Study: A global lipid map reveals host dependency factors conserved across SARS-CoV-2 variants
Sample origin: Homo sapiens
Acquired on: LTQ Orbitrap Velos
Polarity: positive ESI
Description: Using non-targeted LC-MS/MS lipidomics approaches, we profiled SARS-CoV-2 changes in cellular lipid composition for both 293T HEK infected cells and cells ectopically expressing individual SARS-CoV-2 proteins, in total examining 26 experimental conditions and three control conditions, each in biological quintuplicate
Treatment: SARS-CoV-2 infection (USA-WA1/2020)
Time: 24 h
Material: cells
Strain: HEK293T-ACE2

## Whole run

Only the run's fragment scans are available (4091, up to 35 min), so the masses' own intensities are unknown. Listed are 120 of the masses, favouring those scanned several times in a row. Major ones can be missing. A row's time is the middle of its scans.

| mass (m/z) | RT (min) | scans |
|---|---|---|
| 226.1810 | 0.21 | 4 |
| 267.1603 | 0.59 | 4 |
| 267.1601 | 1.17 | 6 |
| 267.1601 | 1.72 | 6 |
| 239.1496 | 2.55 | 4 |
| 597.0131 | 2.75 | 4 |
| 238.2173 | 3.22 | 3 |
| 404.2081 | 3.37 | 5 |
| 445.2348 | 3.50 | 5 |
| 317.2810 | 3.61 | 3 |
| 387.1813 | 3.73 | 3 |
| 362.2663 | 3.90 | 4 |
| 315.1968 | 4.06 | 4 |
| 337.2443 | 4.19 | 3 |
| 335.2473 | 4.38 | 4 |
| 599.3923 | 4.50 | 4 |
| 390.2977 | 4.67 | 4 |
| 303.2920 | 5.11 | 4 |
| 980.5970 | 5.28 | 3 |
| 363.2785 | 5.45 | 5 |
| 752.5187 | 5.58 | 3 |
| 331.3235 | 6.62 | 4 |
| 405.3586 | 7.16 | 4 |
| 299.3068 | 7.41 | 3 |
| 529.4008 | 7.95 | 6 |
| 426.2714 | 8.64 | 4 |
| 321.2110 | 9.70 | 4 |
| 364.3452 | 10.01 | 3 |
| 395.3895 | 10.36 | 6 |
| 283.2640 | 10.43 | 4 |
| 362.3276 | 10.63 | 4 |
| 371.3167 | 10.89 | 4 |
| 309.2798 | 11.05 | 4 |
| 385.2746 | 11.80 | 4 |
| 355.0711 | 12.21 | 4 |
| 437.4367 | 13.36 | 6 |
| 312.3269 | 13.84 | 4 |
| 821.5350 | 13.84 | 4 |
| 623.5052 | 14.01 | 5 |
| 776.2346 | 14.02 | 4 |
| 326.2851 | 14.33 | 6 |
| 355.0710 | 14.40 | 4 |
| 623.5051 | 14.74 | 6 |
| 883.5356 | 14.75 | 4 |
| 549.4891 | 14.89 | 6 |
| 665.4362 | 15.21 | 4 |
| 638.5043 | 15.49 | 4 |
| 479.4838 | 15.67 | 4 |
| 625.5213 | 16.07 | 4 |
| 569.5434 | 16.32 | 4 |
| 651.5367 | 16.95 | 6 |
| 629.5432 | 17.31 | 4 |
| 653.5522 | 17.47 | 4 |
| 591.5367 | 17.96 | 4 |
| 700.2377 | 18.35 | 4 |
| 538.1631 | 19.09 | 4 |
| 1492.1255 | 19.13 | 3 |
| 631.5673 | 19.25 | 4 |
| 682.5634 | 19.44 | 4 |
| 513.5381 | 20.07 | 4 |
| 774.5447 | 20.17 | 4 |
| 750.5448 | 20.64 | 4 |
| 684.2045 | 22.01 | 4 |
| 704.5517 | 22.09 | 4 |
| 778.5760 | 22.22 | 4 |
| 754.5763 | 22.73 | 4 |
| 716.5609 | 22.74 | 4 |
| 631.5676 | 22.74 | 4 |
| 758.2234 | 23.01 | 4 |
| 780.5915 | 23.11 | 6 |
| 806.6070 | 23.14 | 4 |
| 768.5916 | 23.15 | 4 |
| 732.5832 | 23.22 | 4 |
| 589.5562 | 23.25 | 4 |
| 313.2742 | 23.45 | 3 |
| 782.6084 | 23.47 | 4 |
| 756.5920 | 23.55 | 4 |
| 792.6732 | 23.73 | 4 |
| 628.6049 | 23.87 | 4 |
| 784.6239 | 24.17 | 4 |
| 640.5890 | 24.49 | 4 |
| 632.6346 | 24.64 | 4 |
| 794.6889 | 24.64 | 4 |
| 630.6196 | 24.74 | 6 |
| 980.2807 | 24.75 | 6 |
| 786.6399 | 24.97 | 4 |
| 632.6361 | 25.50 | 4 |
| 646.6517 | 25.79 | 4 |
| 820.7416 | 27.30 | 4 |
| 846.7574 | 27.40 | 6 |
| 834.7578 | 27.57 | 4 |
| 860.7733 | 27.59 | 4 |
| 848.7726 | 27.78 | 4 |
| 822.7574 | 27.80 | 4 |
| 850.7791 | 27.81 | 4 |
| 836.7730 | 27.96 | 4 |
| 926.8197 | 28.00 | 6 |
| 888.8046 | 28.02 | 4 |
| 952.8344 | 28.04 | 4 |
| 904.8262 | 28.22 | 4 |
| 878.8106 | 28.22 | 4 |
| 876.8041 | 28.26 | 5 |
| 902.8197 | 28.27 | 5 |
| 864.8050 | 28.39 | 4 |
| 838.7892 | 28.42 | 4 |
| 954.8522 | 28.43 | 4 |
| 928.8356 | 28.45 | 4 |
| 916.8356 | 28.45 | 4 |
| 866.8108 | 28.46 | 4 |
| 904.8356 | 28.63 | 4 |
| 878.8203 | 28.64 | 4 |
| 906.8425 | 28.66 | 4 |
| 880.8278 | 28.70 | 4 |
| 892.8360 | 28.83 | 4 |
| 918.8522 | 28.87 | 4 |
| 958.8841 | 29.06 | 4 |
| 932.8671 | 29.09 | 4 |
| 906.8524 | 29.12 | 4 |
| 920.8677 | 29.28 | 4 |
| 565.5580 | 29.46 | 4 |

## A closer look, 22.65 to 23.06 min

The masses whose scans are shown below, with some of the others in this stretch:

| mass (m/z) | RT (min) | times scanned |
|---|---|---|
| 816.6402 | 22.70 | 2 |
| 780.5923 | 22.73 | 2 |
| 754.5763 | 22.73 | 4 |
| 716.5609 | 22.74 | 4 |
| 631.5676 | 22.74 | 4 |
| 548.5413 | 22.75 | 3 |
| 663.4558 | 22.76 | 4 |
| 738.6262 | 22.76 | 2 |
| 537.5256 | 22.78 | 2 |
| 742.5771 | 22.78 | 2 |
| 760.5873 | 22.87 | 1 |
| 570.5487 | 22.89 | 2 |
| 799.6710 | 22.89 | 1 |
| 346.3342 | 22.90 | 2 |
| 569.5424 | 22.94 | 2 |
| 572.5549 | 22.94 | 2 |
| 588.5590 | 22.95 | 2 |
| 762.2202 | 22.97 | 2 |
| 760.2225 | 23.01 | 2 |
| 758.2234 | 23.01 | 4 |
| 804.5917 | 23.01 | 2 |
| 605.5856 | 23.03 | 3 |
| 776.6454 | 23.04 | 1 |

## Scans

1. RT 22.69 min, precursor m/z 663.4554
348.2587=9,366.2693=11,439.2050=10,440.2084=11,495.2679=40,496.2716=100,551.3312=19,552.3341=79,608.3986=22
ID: [M+H]+ of C42H63O4P, probably Tris(2,4-di-tert-butylphenyl)phosphate, CC(C)(C)c1ccc(OP(=O)(Oc2ccc(C(C)(C)C)cc2C(C)(C)C)Oc2ccc(C(C)(C)C)cc2C(C)(C)C)c(C(C)(C)C)c1.

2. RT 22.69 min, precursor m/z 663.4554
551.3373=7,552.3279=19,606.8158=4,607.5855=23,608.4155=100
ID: [M+H]+ of C42H63O4P, probably Tris(2,4-di-tert-butylphenyl)phosphate, CC(C)(C)c1ccc(OP(=O)(Oc2ccc(C(C)(C)C)cc2C(C)(C)C)Oc2ccc(C(C)(C)C)cc2C(C)(C)C)c(C(C)(C)C)c1. This scan alone may not settle the call.
Structure candidates for C42H63O4P [M+H]+, most likely first: Tris(2,4-di-tert-butylphenyl)phosphate, CC(C)(C)c1ccc(OP(=O)(Oc2ccc(C(C)(C)C)cc2C(C)(C)C)Oc2ccc(C(C)(C)C)cc2C(C)(C)C)c(C(C)(C)C)c1 (78%); something else (22%)

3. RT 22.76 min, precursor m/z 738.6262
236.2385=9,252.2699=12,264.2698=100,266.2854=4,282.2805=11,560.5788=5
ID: Ion C44H84NO7+, likely [M+H-H2O]+ of C44H85NO8; structure open.
Peak formulas, by exact mass: 236.2385 C16H30N+; 252.2699 C17H34N+; 264.2698 C18H34N+; 266.2854 C18H36N+; 282.2805 C18H36NO+; 560.5788 C38H74NO+

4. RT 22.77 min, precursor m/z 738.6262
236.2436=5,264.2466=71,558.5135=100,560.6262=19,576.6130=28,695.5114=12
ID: Tentatively the lipid HexCer 38:1;O2 (C44H85NO8, [M+H-H2O]+).
Peak formulas, by exact mass: 558.5135 C33H68NO5+

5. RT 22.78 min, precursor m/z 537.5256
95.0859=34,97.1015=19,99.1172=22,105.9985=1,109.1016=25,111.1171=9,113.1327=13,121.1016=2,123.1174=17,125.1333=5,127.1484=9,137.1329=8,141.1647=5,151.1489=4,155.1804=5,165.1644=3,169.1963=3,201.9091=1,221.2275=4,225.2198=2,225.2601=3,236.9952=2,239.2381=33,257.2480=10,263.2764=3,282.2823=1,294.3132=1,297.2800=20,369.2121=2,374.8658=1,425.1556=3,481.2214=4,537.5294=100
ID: Formula candidates: C35H69O3+ 0.88. Top candidate: [M+H]+ of C35H68O3. If C35H69O3+: peaks explained: 297.2800 C19H37O2+, 257.2480 C16H33O2+, 239.2381 C16H31O+, 221.2275 C16H29+, 169.1963 C12H25+, 165.1644 C12H21+, 155.1804 C11H23+, 151.1489 C11H19+, 141.1647 C10H21+, 137.1329 C10H17+, 127.1484 C9H19+, 125.1333 C9H17+, 123.1174 C9H15+, 121.1016 C9H13+, 113.1327 C8H17+, 111.1171 C8H15+, 109.1016 C8H13+, 99.1172 C7H15+, 97.1015 C7H13+, 95.0859 C7H11+.

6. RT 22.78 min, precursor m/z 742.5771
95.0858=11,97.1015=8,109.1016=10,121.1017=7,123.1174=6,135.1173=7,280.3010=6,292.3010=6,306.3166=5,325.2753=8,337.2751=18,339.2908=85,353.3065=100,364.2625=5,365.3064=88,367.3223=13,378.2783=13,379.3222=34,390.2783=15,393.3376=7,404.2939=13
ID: Ion formula probably C42H81NO7P+.
Peak formulas, by exact mass: 95.0858 C7H11+; 97.1015 C7H13+; 109.1016 C8H13+; 121.1017 C9H13+; 123.1174 C9H15+; 135.1173 C10H15+; 280.3010 C19H38N+; 292.3010 C20H38N+; 306.3166 C21H40N+; 325.2753 C20H37O3+; 337.2751 C21H37O3+; 339.2908 C21H39O3+; 353.3065 C22H41O3+; 364.2625 C18H39NO4P+; 365.3064 C23H41O3+; 367.3223 C23H43O3+; 378.2783 C19H41NO4P+; 379.3222 C24H43O3+; 390.2783 C20H41NO4P+; 393.3376 C25H45O3+; 404.2939 C21H43NO4P+

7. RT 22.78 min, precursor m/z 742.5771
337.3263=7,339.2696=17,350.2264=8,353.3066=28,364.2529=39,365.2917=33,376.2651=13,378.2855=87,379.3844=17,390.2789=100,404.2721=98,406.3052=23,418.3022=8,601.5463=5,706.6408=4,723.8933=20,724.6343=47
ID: Ion formula probably C42H81NO7P+. Likely class: Glycerophospholipids.
Peak formulas, by exact mass: 339.2696 C24H35O+; 353.3066 C22H41O3+; 376.2651 C26H34NO+; 390.2789 C20H41NO4P+

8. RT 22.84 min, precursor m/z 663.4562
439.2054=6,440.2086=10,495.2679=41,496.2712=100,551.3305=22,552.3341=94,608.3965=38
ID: [M+H]+ of C42H63O4P, probably Tris(2,4-di-tert-butylphenyl)phosphate, CC(C)(C)c1ccc(OP(=O)(Oc2ccc(C(C)(C)C)cc2C(C)(C)C)Oc2ccc(C(C)(C)C)cc2C(C)(C)C)c(C(C)(C)C)c1.

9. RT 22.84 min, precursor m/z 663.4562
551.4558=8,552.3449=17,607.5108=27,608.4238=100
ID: Composition C42H64O4P+; not identified further. This scan alone may not settle the call.

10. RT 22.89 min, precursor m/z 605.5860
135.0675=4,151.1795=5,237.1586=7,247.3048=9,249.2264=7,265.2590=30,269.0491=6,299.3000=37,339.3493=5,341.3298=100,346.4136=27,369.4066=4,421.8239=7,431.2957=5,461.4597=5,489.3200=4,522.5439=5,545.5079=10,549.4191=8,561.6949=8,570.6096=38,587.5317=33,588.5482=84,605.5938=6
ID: Reads as inorganic or metal-containing ion. This scan alone may not settle the call.

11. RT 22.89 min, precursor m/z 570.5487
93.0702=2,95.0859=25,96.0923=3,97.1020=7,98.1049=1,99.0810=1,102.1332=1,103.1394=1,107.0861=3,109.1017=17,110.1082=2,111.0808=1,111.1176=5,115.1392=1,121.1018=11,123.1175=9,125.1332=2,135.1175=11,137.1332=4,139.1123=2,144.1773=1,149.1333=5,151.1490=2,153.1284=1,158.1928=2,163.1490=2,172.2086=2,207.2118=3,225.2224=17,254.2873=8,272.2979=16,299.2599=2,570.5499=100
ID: Ion formula probably C35H72NO4+. This scan alone may not settle the call.
Peak formulas, by exact mass: 93.0702 C7H9+; 95.0859 C7H11+; 97.1020 C7H13+; 99.0810 C6H11O+; 107.0861 C8H11+; 109.1017 C8H13+; 111.0808 C7H11O+; 111.1176 C8H15+; 121.1018 C9H13+; 123.1175 C9H15+; 125.1332 C9H17+; 135.1175 C10H15+; 137.1332 C10H17+; 139.1123 C9H15O+; 149.1333 C11H17+; 151.1490 C11H19+; 153.1284 C10H17O+; 163.1490 C12H19+; 207.2118 C15H27+; 225.2224 C15H29O+; 299.2599 C18H35O3+; 570.5499 C35H72NO4+ precursor

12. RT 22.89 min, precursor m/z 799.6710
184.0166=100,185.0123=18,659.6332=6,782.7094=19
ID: Ion C46H92N2O6P+, likely [M+H]+ of C46H91N2O6P; structure open. This scan alone may not settle the call.
Peak formulas, by exact mass: 184.0166 C7H7NO3P+; 185.0123 C6H6N2O3P+

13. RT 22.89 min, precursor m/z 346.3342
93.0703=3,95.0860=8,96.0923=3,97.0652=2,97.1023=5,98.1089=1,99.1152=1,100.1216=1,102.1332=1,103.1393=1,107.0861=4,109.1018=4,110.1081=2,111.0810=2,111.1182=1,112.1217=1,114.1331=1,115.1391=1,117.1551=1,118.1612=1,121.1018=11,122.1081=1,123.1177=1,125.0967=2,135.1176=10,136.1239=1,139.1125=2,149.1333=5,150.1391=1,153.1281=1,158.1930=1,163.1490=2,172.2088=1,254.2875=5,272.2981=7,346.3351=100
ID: Small ions: 139.1125 C9H15O+, 135.1176 C10H15+, 125.0967 C8H13O+, 123.1177 C9H15+, 121.1018 C9H13+, 111.0810 C7H11O+, 109.1018 C8H13+, 107.0861 C8H11+, 97.0652 C6H9O+, 95.0860 C7H11+, 93.0703 C7H9+.

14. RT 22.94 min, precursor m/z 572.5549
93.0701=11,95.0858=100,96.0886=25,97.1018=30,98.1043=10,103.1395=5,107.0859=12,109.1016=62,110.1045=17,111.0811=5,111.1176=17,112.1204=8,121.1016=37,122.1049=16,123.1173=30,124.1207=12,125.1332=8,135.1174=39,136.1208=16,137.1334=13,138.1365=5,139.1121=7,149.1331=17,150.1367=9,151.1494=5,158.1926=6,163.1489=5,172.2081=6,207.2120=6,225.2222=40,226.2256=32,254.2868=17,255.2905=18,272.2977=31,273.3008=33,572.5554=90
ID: Small ions: 151.1494 C11H19+, 149.1331 C11H17+, 139.1121 C9H15O+, 137.1334 C10H17+, 135.1174 C10H15+, 125.1332 C9H17+, 123.1173 C9H15+, 121.1016 C9H13+, 111.1176 C8H15+, 111.0811 C7H11O+, 109.1016 C8H13+, 107.0859 C8H11+, 97.1018 C7H13+, 95.0858 C7H11+, 93.0701 C7H9+.

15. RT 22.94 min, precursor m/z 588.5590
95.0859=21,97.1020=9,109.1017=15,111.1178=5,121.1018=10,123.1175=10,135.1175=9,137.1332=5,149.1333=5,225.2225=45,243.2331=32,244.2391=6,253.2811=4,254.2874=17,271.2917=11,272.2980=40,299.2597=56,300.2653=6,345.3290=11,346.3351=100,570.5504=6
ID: Small ions: 149.1333 C11H17+, 137.1332 C10H17+, 135.1175 C10H15+, 123.1175 C9H15+, 121.1018 C9H13+, 111.1178 C8H15+, 109.1017 C8H13+, 97.1020 C7H13+, 95.0859 C7H11+.

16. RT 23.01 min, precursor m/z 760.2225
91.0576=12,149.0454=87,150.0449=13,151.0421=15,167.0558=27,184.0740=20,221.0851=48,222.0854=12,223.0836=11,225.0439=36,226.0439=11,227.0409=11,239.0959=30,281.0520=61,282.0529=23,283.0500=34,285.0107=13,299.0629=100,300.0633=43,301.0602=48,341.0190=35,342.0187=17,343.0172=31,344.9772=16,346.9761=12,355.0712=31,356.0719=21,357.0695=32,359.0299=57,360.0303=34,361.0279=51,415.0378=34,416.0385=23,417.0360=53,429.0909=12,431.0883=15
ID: Small ions: 149.0454 C5H9O5+.

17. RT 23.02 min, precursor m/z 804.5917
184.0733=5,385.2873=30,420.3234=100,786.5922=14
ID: Ion formula probably C47H83NO7P+.

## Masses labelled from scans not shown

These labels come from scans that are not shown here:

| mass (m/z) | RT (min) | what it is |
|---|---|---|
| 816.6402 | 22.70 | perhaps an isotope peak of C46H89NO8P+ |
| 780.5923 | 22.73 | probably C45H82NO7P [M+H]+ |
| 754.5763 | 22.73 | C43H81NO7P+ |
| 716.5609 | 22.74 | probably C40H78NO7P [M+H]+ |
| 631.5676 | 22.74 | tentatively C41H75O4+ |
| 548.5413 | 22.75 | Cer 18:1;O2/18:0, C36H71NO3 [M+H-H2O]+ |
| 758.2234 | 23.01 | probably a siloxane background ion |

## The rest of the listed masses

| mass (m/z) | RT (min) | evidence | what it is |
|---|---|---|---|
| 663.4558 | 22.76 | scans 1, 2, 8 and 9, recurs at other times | likely Tris(2,4-di-tert-butylphenyl)phosphate, C42H63O4P [M+H]+, usually a lab contaminant (perhaps background, or a peak's tail) |
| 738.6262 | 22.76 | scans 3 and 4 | tentatively HexCer 38:1;O2, C44H85NO8 [M+H-H2O]+ |
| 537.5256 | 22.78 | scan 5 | no label |
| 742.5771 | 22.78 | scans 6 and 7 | tentatively C42H81NO7P+ |
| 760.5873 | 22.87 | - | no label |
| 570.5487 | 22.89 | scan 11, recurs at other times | tentatively C35H72NO4+ (perhaps background, or a peak's tail) |
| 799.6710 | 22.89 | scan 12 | probably C46H91N2O6P [M+H]+ |
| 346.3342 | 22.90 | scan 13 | no label |
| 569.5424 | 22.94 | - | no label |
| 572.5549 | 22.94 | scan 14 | no label |
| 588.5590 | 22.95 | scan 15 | no label |
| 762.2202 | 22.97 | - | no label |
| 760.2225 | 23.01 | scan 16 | no label |
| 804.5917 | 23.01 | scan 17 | tentatively C47H83NO7P+ |
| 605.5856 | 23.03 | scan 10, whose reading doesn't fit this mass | no label |
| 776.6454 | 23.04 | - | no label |